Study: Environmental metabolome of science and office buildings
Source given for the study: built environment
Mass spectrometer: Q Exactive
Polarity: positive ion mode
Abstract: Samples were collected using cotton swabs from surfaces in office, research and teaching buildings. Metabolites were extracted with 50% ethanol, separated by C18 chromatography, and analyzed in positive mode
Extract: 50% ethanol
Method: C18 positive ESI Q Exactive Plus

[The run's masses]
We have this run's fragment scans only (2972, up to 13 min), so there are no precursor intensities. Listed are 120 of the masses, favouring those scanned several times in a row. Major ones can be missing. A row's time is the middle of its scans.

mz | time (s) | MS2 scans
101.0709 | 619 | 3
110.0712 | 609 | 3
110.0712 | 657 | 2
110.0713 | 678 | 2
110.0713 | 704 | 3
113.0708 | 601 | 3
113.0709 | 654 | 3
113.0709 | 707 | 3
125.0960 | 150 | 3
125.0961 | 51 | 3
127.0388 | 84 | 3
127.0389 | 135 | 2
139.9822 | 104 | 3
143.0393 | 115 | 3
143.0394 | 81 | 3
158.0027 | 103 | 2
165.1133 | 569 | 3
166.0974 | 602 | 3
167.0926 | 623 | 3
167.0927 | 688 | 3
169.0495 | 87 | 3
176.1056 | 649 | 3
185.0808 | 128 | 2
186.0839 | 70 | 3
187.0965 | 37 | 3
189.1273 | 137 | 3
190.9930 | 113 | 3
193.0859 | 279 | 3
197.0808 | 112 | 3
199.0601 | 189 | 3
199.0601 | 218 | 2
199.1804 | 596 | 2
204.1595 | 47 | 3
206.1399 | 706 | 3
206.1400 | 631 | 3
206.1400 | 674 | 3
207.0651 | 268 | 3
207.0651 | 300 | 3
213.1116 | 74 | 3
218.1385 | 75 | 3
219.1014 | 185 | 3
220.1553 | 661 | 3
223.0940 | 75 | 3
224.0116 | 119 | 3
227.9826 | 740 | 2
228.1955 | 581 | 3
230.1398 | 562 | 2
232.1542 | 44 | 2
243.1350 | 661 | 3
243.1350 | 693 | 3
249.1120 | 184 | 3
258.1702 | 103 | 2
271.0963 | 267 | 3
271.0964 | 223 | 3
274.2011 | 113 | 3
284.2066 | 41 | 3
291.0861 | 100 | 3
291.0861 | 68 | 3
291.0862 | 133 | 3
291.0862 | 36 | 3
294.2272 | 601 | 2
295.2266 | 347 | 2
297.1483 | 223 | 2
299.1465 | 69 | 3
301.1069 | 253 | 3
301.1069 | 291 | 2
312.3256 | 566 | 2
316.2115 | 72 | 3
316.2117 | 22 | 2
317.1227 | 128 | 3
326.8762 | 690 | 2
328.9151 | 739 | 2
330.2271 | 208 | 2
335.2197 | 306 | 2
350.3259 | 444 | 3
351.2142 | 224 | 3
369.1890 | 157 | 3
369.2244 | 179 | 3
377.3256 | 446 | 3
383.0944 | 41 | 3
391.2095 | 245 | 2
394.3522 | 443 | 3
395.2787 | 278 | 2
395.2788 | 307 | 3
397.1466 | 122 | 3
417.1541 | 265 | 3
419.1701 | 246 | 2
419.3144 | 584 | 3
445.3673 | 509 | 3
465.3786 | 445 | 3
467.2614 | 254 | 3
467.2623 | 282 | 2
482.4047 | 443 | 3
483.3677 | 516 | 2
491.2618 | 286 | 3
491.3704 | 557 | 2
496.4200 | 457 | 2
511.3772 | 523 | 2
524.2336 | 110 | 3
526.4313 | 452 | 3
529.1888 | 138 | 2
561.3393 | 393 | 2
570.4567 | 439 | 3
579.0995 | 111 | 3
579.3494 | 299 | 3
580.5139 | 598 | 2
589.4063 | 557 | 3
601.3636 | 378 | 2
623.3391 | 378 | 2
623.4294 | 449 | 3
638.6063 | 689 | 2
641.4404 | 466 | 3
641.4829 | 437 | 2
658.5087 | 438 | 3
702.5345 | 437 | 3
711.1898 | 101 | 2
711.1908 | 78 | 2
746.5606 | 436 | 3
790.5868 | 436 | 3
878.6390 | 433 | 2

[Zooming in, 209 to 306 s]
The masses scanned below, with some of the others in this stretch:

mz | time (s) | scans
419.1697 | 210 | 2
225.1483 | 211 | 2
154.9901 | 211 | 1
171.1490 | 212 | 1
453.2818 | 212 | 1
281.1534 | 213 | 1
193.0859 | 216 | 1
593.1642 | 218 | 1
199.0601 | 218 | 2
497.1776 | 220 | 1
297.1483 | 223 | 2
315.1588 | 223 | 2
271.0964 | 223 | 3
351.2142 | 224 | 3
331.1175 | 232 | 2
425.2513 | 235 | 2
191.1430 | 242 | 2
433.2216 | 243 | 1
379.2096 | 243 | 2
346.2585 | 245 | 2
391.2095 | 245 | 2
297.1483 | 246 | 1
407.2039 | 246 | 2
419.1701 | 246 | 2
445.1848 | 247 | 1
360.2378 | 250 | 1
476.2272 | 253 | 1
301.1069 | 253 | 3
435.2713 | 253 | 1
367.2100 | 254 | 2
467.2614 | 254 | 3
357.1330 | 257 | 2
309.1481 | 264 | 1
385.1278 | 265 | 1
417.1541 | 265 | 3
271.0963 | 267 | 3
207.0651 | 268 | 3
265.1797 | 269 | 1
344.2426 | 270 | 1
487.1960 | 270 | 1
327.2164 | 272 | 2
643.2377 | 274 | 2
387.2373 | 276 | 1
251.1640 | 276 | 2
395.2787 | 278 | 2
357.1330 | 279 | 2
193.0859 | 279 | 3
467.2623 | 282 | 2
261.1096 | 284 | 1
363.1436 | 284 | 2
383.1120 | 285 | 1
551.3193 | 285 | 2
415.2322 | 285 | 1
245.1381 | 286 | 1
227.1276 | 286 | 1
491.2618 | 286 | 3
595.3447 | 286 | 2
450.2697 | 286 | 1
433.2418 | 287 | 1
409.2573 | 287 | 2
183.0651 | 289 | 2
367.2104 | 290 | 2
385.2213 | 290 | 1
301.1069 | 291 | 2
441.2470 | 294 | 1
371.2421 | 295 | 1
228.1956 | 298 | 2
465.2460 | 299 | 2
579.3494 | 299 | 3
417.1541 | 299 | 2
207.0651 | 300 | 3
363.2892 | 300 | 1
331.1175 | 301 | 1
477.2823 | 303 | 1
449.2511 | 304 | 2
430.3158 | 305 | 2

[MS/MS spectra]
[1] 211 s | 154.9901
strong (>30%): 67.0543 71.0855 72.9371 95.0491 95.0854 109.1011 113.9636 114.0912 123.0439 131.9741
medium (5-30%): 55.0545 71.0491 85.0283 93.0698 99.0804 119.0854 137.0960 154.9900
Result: Reads as iron adduct ion (FeC4H7N2O+). A better scan would help confirm this. Confidence 0.93.

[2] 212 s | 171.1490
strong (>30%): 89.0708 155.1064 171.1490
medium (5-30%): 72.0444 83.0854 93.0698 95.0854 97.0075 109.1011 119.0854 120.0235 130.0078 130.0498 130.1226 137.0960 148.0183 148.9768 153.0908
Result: C9H19N2O+; most likely C9H18N2O as [M+H]+. No structure assigned.

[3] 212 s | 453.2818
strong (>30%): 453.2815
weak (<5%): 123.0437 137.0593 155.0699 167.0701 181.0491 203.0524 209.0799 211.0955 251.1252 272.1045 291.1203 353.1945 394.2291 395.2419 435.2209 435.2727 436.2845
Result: Ion formula probably C23H42NaO7+. Confidence 0.63.
Peak assignments:
  123.0437: C7H7O2+
  137.0593: C8H9O2+
  155.0699: C8H11O3+
  167.0701: C9H11O3+
  181.0491: C9H9O4+
  203.0524: C6H12NaO6+
  209.0799: C11H13O4+
  211.0955: C11H15O4+
  251.1252: C12H20NaO4+
  435.2727: C23H40NaO6+ (H2O lost)
  453.2815: C23H42NaO7+ precursor

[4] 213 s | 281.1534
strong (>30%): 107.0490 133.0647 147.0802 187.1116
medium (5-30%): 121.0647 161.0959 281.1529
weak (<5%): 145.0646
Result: Composition C19H21O2+; not identified further. Confidence 0.98.
Peak assignments:
  107.0490: C7H7O+ (C12H14O lost)
  121.0647: C8H9O+ (C11H12O lost)
  133.0647: C9H9O+ (C10H12O lost)
  145.0646: C10H9O+ (C9H12O lost)
  147.0802: C10H11O+ (C9H10O lost)
  161.0959: C11H13O+ (C8H8O lost)
  187.1116: C13H15O+ (C6H6O lost)
  281.1529: C19H21O2+ precursor

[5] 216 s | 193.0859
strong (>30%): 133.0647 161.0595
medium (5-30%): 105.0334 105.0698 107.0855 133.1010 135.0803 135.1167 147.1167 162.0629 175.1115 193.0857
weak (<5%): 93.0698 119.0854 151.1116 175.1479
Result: Composition C11H13O3+; not identified further. Confidence 1.00.
Peak assignments:
  93.0698: C7H9+ (C4H4O3 lost)
  105.0334: C7H5O+ (C4H8O2 lost)
  105.0698: C8H9+ (C3H4O3 lost)
  107.0855: C8H11+ (C3H2O3 lost)
  119.0854: C9H11+ (C2H2O3 lost)
  133.0647: C9H9O+ (C2H4O2 lost)
  135.0803: C9H11O+ (C2H2O2 lost)
  161.0595: C10H9O2+ (CH4O lost)
  193.0857: C11H13O3+ precursor

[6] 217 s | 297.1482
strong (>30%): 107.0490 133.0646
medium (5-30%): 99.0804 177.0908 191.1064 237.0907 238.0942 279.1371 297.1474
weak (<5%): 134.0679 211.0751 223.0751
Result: Level 3: related to the [M+H-H2O]+ ion of Enterolactone, O=C1OCC(Cc2cccc(O)c2)C1Cc1cccc(O)c1, with +CH4 (+16.0313 Da). 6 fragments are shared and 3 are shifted. That gives C19H21O3+. The link is tentative.
Peak assignments:
  107.0490: C7H7O+ (C12H14O2 lost)
  133.0646: C9H9O+ (C10H12O2 lost)
  279.1371: C19H19O2+ (H2O lost)
  297.1474: C19H21O3+ precursor

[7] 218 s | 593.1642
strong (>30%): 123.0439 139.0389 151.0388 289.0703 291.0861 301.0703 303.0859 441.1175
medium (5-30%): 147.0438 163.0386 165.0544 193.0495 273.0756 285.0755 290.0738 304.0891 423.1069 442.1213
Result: C31H29O12+; most likely C31H28O12 as [M+H]+. No structure assigned. Confidence 0.98.
Ranked candidates for C31H28O12 [M+H]+:
  10% 8,8'-Methylenebiscatechin, Oc1ccc(C2Oc3c(Cc4c(O)cc(O)c5c4OC(c4ccc(O)c(O)c4)C(O)C5)c(O)cc(O)c3CC2O)cc1O
  9% Oc1ccc(C2Oc3cc(O)c(Cc4c(O)cc(O)c5c4OC(c4ccc(O)c(O)c4)C(O)C5)c(O)c3CC2O)cc1O
  8% Oc1ccc(C2Oc3cc(O)c(Cc4c(O)cc5c(c4O)CC(O)C(c4ccc(O)c(O)c4)O5)c(O)c3CC2O)cc1O
  73% something else
Peak assignments:
  123.0439: C7H7O2+
  139.0389: C7H7O3+
  147.0438: C9H7O2+
  151.0388: C8H7O3+
  163.0386: C9H7O3+
  165.0544: C9H9O3+
  193.0495: C10H9O4+
  273.0756: C15H13O5+
  285.0755: C16H13O5+
  289.0703: C15H13O6+
  291.0861: C15H15O6+
  301.0703: C16H13O6+
  303.0859: C16H15O6+
  423.1069: C23H19O8+ (C8H10O4 lost)
  441.1175: C23H21O9+ (C8H8O3 lost)

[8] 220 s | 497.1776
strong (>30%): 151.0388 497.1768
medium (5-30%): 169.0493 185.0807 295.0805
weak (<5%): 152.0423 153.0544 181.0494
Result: C25H30NaO9+; most likely C25H30O9 as [M+Na]+. No structure assigned. This ion alone may not settle the call. Confidence 0.92.
Peak assignments:
  151.0388: C8H7O3+
  153.0544: C8H9O3+
  169.0493: C8H9O4+
  181.0494: C9H9O4+
  185.0807: C9H13O4+
  295.0805: C14H15O7+
  497.1768: C25H30NaO9+ precursor

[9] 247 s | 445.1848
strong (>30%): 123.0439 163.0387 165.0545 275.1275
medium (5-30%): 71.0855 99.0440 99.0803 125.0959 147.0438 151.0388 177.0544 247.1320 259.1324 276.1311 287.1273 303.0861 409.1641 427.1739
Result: Composition C24H29O8+; not identified further. Confidence 0.98.
Peak assignments:
  71.0855: C5H11+
  99.0440: C5H7O2+
  99.0803: C6H11O+
  123.0439: C7H7O2+
  147.0438: C9H7O2+
  151.0388: C8H7O3+
  163.0387: C9H7O3+
  165.0545: C9H9O3+
  177.0544: C10H9O3+
  247.1320: C15H19O3+ (C9H10O5 lost)
  259.1324: C16H19O3+ (C8H10O5 lost)
  275.1275: C16H19O4+ (C8H10O4 lost)
  287.1273: C17H19O4+ (C7H10O4 lost)
  303.0861: C16H15O6+ (C8H14O2 lost)
  409.1641: C24H25O6+ (2 H2O lost)
  427.1739: C24H27O7+ (H2O lost)

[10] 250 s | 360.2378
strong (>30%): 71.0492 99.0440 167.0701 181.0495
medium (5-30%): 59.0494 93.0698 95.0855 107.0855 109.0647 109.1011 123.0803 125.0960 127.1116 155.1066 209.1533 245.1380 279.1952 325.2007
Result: C18H34NO6+; most likely C18H30O6 as [M+NH4]+. No structure assigned. Confidence 0.93.
Peak assignments:
  59.0494: C3H7O+
  71.0492: C4H7O+
  93.0698: C7H9+
  95.0855: C7H11+
  99.0440: C5H7O2+
  107.0855: C8H11+
  109.0647: C7H9O+
  109.1011: C8H13+
  123.0803: C8H11O+
  127.1116: C8H15O+
  155.1066: C9H15O2+
  167.0701: C9H11O3+
  181.0495: C9H9O4+
  209.1533: C13H21O2+ (C5H13NO4 lost)
  245.1380: C12H21O5+ (C6H13NO lost)
  279.1952: C17H27O3+
  325.2007: C18H29O5+ (H2O + NH3 lost)

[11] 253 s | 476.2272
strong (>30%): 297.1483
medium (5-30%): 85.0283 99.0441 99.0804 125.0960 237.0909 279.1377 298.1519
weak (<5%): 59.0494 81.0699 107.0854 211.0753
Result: C25H34NO8+; most likely C25H30O8 as [M+NH4]+. No structure assigned. Confidence 0.97.
Ranked candidates for C25H30O8 [M+NH4]+:
  14% O=C1CCCCc2ccc(O)c(c2)-c2cc(ccc2OC2OC(CO)C(O)C(O)C2O)CC1
  11% O=C1CCCCc2ccc(OC3OC(CO)C(O)C(O)C3O)c(c2)Oc2ccc(cc2)CC1
  75% something else
Peak assignments:
  59.0494: C3H7O+
  81.0699: C6H9+
  85.0283: C4H5O2+
  99.0441: C5H7O2+
  99.0804: C6H11O+
  107.0854: C8H11+
  211.0753: C14H11O2+
  237.0909: C16H13O2+
  279.1377: C19H19O2+ (C6H15NO6 lost)
  297.1483: C19H21O3+ (C6H13NO5 lost)

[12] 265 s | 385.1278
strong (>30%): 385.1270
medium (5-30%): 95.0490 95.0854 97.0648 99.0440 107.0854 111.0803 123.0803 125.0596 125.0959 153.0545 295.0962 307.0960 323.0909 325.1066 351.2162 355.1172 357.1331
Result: Composition C21H21O7+; not identified further. Confidence 0.97.
Peak assignments:
  95.0490: C6H7O+
  95.0854: C7H11+
  97.0648: C6H9O+
  99.0440: C5H7O2+
  107.0854: C8H11+
  111.0803: C7H11O+
  123.0803: C8H11O+
  125.0596: C7H9O2+
  153.0545: C8H9O3+
  295.0962: C18H15O4+ (C3H6O3 lost)
  307.0960: C19H15O4+ (C2H6O3 lost)
  323.0909: C19H15O5+ (C2H6O2 lost)
  325.1066: C19H17O5+ (C2H4O2 lost)
  355.1172: C20H19O6+ (CH2O lost)
  357.1331: C20H21O6+ (CO lost)
  385.1270: C21H21O7+ precursor

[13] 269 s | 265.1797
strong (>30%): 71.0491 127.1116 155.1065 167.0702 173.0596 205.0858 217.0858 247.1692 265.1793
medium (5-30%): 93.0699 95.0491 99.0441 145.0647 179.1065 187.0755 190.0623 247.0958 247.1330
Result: Composition C16H25O3+; not identified further. Confidence 0.98.
Peak assignments:
  71.0491: C4H7O+ (C12H18O2 lost)
  93.0699: C7H9+ (C9H16O3 lost)
  95.0491: C6H7O+ (C10H18O2 lost)
  99.0441: C5H7O2+ (C11H18O lost)
  127.1116: C8H15O+ (C8H10O2 lost)
  145.0647: C10H9O+
  155.1065: C9H15O2+ (C7H10O lost)
  167.0702: C9H11O3+ (C7H14 lost)
  179.1065: C11H15O2+ (C5H10O lost)
  247.1692: C16H23O2+ (H2O lost)
  265.1793: C16H25O3+ precursor

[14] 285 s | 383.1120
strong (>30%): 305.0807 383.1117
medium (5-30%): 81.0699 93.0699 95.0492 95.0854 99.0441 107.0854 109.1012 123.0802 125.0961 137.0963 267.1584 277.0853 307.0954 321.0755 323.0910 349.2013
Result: Ion formula probably C21H19O7+. Confidence 0.81.
Peak assignments:
  81.0699: C6H9+
  93.0699: C7H9+
  95.0492: C6H7O+
  95.0854: C7H11+
  99.0441: C5H7O2+
  107.0854: C8H11+
  123.0802: C8H11O+
  137.0963: C9H13O+
  277.0853: C18H13O3+ (C3H6O4 lost)
  305.0807: C19H13O4+ (C2H6O3 lost)
  307.0954: C19H15O4+ (C2H4O3 lost)
  321.0755: C19H13O5+ (C2H6O2 lost)
  323.0910: C19H15O5+ (C2H4O2 lost)
  383.1117: C21H19O7+ precursor

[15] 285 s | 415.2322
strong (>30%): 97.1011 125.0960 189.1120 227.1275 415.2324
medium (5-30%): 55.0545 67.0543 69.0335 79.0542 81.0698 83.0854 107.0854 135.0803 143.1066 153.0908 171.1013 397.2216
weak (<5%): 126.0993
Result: Composition C21H35O8+; not identified further. Confidence 0.94.
Peak assignments:
  55.0545: C4H7+
  67.0543: C5H7+
  69.0335: C4H5O+
  79.0542: C6H7+
  81.0698: C6H9+
  83.0854: C6H11+
  97.1011: C7H13+
  107.0854: C8H11+
  135.0803: C9H11O+
  143.1066: C8H15O2+
  153.0908: C9H13O2+
  171.1013: C9H15O3+
  189.1120: C9H17O4+
  227.1275: C12H19O4+ (C9H16O4 lost)
  397.2216: C21H33O7+ (H2O lost)
  415.2324: C21H35O8+ precursor

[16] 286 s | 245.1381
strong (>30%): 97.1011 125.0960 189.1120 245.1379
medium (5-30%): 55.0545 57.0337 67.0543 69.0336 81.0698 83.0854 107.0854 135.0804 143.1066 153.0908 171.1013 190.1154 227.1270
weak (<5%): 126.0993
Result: Level 3: related to the [M+H]+ ion of Diethyl 2-methyl-3-oxosuccinate, CCOC(=O)C(=O)C(C)C(=O)OCC, with +C3H6 (+42.0470 Da). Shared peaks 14, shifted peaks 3. Formula C12H20O5, [M+H]+. The formula is firmer than the structure.
Peak assignments:
  55.0545: C4H7+ (C8H14O5 lost)
  57.0337: C3H5O+ (C9H16O4 lost)
  67.0543: C5H7+ (C7H14O5 lost)
  69.0336: C4H5O+ (C8H16O4 lost)
  81.0698: C6H9+ (C6H12O5 lost)
  83.0854: C6H11+ (C6H10O5 lost)
  97.1011: C7H13+ (C5H8O5 lost)
  107.0854: C8H11+ (C4H10O5 lost)
  135.0804: C9H11O+
  153.0908: C9H13O2+ (C3H8O3 lost)
  171.1013: C9H15O3+ (C3H6O2 lost)
  189.1120: C9H17O4+ (C3H4O lost)
  245.1379: C12H21O5+ precursor

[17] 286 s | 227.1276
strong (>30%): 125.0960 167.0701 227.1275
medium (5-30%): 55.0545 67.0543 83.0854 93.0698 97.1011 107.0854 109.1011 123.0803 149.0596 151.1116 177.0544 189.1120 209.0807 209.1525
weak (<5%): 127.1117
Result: Comes out with scan 16, and the two masses fit one molecule, C12H20O5, as [M+H]+ there and [M+H-H2O]+ here. That would make the ion C12H19O4+.
Peak assignments:
  55.0545: C4H7+ (C8H12O4 lost)
  67.0543: C5H7+ (C7H12O4 lost)
  83.0854: C6H11+ (C6H8O4 lost)
  93.0698: C7H9+ (C5H10O4 lost)
  97.1011: C7H13+ (C5H6O4 lost)
  107.0854: C8H11+ (C4H8O4 lost)
  109.1011: C8H13+ (C4H6O4 lost)
  123.0803: C8H11O+ (C4H8O3 lost)
  127.1117: C8H15O+ (C4H4O3 lost)
  149.0596: C9H9O2+
  151.1116: C10H15O+ (C2H4O3 lost)
  167.0701: C9H11O3+ (C3H8O lost)
  189.1120: C9H17O4+ (C3H2 lost)
  227.1275: C12H19O4+ precursor

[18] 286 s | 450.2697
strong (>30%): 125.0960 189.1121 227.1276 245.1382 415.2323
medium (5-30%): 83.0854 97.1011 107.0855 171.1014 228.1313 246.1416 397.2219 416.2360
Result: Ion formula probably C21H40NO9+.
Peak assignments:
  83.0854: C6H11+
  97.1011: C7H13+
  107.0855: C8H11+
  171.1014: C9H15O3+
  189.1121: C9H17O4+
  227.1276: C12H19O4+
  245.1382: C12H21O5+
  397.2219: C21H33O7+ (2 H2O + NH3 lost)
  415.2323: C21H35O8+ (H2O + NH3 lost)

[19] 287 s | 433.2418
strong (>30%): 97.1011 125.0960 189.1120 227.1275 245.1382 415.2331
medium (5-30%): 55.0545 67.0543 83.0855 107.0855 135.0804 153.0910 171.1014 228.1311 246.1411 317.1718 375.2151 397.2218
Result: Ion formula probably C21H37O9+.
Peak assignments:
  55.0545: C4H7+
  67.0543: C5H7+
  83.0855: C6H11+
  97.1011: C7H13+
  107.0855: C8H11+
  135.0804: C9H11O+
  153.0910: C9H13O2+
  171.1014: C9H15O3+
  189.1120: C9H17O4+
  227.1275: C12H19O4+
  245.1382: C12H21O5+ (C9H16O4 lost)
  397.2218: C21H33O7+ (2 H2O lost)
  415.2331: C21H35O8+ (H2O lost)

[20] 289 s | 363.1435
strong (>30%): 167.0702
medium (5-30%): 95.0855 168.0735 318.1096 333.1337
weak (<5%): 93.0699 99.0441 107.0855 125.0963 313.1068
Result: Composition C19H23O7+; not identified further. Confidence 1.00.
Peak assignments:
  93.0699: C7H9+
  95.0855: C7H11+
  99.0441: C5H7O2+
  107.0855: C8H11+
  167.0702: C9H11O3+ (C10H12O4 lost)
  313.1068: C18H17O5+
  318.1096: C17H18O6+•
  333.1337: C18H21O6+ (CH2O lost)

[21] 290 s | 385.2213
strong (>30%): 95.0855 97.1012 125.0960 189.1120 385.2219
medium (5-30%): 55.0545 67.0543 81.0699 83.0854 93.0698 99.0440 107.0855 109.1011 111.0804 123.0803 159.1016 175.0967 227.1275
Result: Ion formula probably C20H33O7+. This ion alone may not settle the call. Confidence 0.87.
Peak assignments:
  55.0545: C4H7+
  67.0543: C5H7+
  81.0699: C6H9+
  83.0854: C6H11+
  93.0698: C7H9+
  95.0855: C7H11+
  97.1012: C7H13+
  99.0440: C5H7O2+
  107.0855: C8H11+
  109.1011: C8H13+
  111.0804: C7H11O+
  123.0803: C8H11O+
  159.1016: C8H15O3+
  175.0967: C8H15O4+
  189.1120: C9H17O4+ (C11H16O3 lost)
  227.1275: C12H19O4+ (C8H14O3 lost)
  385.2219: C20H33O7+ precursor

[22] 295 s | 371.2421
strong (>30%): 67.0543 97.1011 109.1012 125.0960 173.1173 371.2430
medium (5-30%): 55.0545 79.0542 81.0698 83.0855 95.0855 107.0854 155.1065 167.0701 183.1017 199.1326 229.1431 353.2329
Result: C20H35O6+; most likely C20H34O6 as [M+H]+. No structure assigned. Confidence 0.81.
Peak assignments:
  55.0545: C4H7+
  67.0543: C5H7+
  79.0542: C6H7+
  81.0698: C6H9+
  83.0855: C6H11+
  95.0855: C7H11+
  97.1011: C7H13+
  107.0854: C8H11+
  109.1012: C8H13+
  155.1065: C9H15O2+
  167.0701: C9H11O3+
  173.1173: C9H17O3+ (C11H18O3 lost)
  183.1017: C10H15O3+ (C10H20O3 lost)
  199.1326: C11H19O3+ (C9H16O3 lost)
  229.1431: C12H21O4+ (C8H14O2 lost)
  353.2329: C20H33O5+ (H2O lost)
  371.2430: C20H35O6+ precursor

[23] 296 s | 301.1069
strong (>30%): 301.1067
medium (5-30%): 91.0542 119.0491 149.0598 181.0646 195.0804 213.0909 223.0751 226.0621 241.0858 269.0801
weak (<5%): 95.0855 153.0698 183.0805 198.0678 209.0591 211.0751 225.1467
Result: C17H17O5+; most likely C17H16O5 as [M+H]+. No structure assigned. Confidence 0.95.
Peak assignments:
  91.0542: C7H7+
  95.0855: C7H11+
  119.0491: C8H7O+ (C9H10O4 lost)
  149.0598: C9H9O2+ (C8H8O3 lost)
  153.0698: C12H9+ (C5H8O5 lost)
  181.0646: C13H9O+ (C4H8O4 lost)
  183.0805: C13H11O+ (C4H6O4 lost)
  195.0804: C14H11O+ (C3H6O4 lost)
  198.0678: C13H10O2+•
  209.0591: C14H9O2+ (C3H8O3 lost)
  211.0751: C14H11O2+ (C3H6O3 lost)
  213.0909: C14H13O2+ (C3H4O3 lost)
  223.0751: C15H11O2+ (C2H6O3 lost)
  226.0621: C14H10O3+•
  241.0858: C15H13O3+ (C2H4O2 lost)
  269.0801: C16H13O4+ (CH4O lost)
  301.1067: C17H17O5+ precursor

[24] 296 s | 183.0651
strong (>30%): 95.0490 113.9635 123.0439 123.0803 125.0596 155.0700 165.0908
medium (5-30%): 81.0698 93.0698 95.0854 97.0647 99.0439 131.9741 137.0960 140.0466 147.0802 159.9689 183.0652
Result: C9H11O4+; most likely C9H10O4 as [M+H]+. No structure assigned. Confidence 0.90.
Ranked candidates for C9H10O4 [M+H]+:
  26% Syringaldehyde, COc1cc(C=O)cc(OC)c1O
  74% something else
Peak assignments:
  81.0698: C6H9+ (C3H2O4 lost)
  93.0698: C7H9+ (C2H2O4 lost)
  95.0490: C6H7O+ (C3H4O3 lost)
  95.0854: C7H11+ (C2O4 lost)
  97.0647: C6H9O+ (C3H2O3 lost)
  99.0439: C5H7O2+ (C4H4O2 lost)
  123.0439: C7H7O2+ (C2H4O2 lost)
  125.0596: C7H9O2+ (C2H2O2 lost)
  140.0466: C7H8O3+•
  155.0700: C8H11O3+ (CO lost)
  183.0652: C9H11O4+ precursor

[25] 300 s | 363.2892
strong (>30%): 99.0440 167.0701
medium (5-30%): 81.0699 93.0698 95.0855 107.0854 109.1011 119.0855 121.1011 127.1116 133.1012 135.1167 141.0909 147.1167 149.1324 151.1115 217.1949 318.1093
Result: Ion formula probably C23H39O3+. Confidence 0.77.
Peak assignments:
  81.0699: C6H9+
  93.0698: C7H9+
  95.0855: C7H11+
  99.0440: C5H7O2+
  107.0854: C8H11+
  109.1011: C8H13+
  119.0855: C9H11+
  127.1116: C8H15O+
  133.1012: C10H13+
  135.1167: C10H15+
  141.0909: C8H13O2+
  147.1167: C11H15+
  149.1324: C11H17+
  151.1115: C10H15O+
  167.0701: C9H11O3+ (C14H28 lost)
  217.1949: C16H25+ (C7H14O3 lost)

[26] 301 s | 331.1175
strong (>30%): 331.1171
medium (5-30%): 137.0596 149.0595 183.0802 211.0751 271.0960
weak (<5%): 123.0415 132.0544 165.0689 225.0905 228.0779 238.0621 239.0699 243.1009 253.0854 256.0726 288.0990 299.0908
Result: C18H19O6+; most likely C18H18O6 as [M+H]+. No structure assigned. Confidence 0.90.
Peak assignments:
  137.0596: C8H9O2+ (C10H10O4 lost)
  149.0595: C9H9O2+ (C9H10O4 lost)
  165.0689: C13H9+ (C5H10O6 lost)
  183.0802: C13H11O+ (C5H8O5 lost)
  211.0751: C14H11O2+ (C4H8O4 lost)
  225.0905: C15H13O2+ (C3H6O4 lost)
  228.0779: C14H12O3+•
  238.0621: C15H10O3+•
  239.0699: C15H11O3+ (C3H8O3 lost)
  243.1009: C15H15O3+ (C3H4O3 lost)
  253.0854: C16H13O3+ (C2H6O3 lost)
  256.0726: C15H12O4+•
  271.0960: C16H15O4+ (C2H4O2 lost)
  288.0990: C16H16O5+•
  299.0908: C17H15O5+ (CH4O lost)
  331.1171: C18H19O6+ precursor

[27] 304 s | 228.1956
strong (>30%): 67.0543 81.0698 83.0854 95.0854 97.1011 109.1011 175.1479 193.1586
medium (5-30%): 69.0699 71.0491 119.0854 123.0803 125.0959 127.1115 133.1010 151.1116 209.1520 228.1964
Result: Composition C13H26NO2+; not identified further. Confidence 1.00.
Peak assignments:
  67.0543: C5H7+ (C8H19NO2 lost)
  69.0699: C5H9+ (C8H17NO2 lost)
  71.0491: C4H7O+ (C9H19NO lost)
  81.0698: C6H9+ (C7H17NO2 lost)
  83.0854: C6H11+ (C7H15NO2 lost)
  95.0854: C7H11+ (C6H15NO2 lost)
  97.1011: C7H13+ (C6H13NO2 lost)
  109.1011: C8H13+ (C5H13NO2 lost)
  119.0854: C9H11+
  123.0803: C8H11O+
  127.1115: C8H15O+ (C5H11NO lost)
  133.1010: C10H13+
  151.1116: C10H15O+
  175.1479: C13H19+ (2 H2O + NH3 lost)
  193.1586: C13H21O+ (H2O + NH3 lost)
  228.1964: C13H26NO2+ precursor

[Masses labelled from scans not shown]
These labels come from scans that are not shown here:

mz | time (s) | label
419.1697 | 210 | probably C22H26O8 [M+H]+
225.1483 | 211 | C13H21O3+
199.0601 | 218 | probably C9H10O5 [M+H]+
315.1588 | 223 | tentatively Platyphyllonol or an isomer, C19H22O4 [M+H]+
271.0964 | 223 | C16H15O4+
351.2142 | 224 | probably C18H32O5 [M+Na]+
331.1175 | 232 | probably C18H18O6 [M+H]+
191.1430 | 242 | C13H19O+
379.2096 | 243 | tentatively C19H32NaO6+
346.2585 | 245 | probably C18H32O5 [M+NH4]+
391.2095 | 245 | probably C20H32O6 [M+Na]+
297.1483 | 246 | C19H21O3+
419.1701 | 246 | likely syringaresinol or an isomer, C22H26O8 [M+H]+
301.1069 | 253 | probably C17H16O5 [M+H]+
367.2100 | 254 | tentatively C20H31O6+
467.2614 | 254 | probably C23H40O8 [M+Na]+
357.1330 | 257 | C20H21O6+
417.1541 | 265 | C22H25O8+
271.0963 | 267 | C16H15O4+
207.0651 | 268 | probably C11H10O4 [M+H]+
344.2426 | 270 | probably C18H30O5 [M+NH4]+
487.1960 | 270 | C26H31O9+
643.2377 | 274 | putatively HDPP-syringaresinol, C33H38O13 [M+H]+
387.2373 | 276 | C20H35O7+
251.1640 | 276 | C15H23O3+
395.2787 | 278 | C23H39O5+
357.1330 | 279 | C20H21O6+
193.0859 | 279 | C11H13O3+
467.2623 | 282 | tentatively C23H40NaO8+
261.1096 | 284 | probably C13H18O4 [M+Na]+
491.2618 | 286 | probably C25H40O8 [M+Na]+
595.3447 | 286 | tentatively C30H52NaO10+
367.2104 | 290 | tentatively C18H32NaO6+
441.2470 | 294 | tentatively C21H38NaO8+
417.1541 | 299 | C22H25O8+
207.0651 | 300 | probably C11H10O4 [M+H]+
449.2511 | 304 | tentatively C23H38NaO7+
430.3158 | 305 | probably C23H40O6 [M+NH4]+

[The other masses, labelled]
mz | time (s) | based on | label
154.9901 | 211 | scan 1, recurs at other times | probably an iron adduct ion (perhaps background, or a peak's tail)
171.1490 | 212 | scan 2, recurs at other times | probably C9H18N2O [M+H]+ (perhaps background, or a peak's tail)
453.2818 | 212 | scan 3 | tentatively C23H42NaO7+
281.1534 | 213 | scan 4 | C19H21O2+
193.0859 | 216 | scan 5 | C11H13O3+
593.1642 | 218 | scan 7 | probably C31H28O12 [M+H]+
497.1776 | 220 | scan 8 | probably C25H30O9 [M+Na]+
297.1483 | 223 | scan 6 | C19H21O3+
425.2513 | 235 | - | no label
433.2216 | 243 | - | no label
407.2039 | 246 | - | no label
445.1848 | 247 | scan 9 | C24H29O8+
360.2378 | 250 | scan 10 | probably C18H30O6 [M+NH4]+
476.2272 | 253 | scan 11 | probably C25H30O8 [M+NH4]+
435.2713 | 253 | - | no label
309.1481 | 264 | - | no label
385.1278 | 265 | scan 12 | C21H21O7+
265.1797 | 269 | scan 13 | C16H25O3+
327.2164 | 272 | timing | probably [M+H]+ of the molecule that gives 344.2426 (C18H30O5)
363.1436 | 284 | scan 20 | C19H23O7+
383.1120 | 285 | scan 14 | tentatively C21H19O7+
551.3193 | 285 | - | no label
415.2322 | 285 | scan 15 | C21H35O8+
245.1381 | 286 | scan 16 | probably C12H20O5 [M+H]+
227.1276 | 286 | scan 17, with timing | probably [M+H-H2O]+ of the molecule that gives 245.1381 (C12H20O5)
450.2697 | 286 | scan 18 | tentatively C21H40NO9+
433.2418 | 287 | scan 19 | tentatively C21H37O9+
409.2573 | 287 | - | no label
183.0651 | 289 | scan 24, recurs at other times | probably C9H10O4 [M+H]+ (perhaps background, or a peak's tail)
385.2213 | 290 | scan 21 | tentatively C20H33O7+
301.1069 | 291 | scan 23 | probably C17H16O5 [M+H]+
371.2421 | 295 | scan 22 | probably C20H34O6 [M+H]+
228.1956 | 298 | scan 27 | C13H26NO2+
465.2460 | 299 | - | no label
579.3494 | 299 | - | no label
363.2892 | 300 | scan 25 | tentatively C23H39O3+
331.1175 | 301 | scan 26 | probably C18H18O6 [M+H]+
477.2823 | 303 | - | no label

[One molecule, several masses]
- At 270 s, 2 masses probably come from one molecule, C18H30O5: 344.2426 [M+NH4]+ and 327.2164 [M+H]+.
- At 286 s, 2 masses probably come from one molecule, C12H20O5: 245.1381 [M+H]+ and 227.1276 [M+H-H2O]+.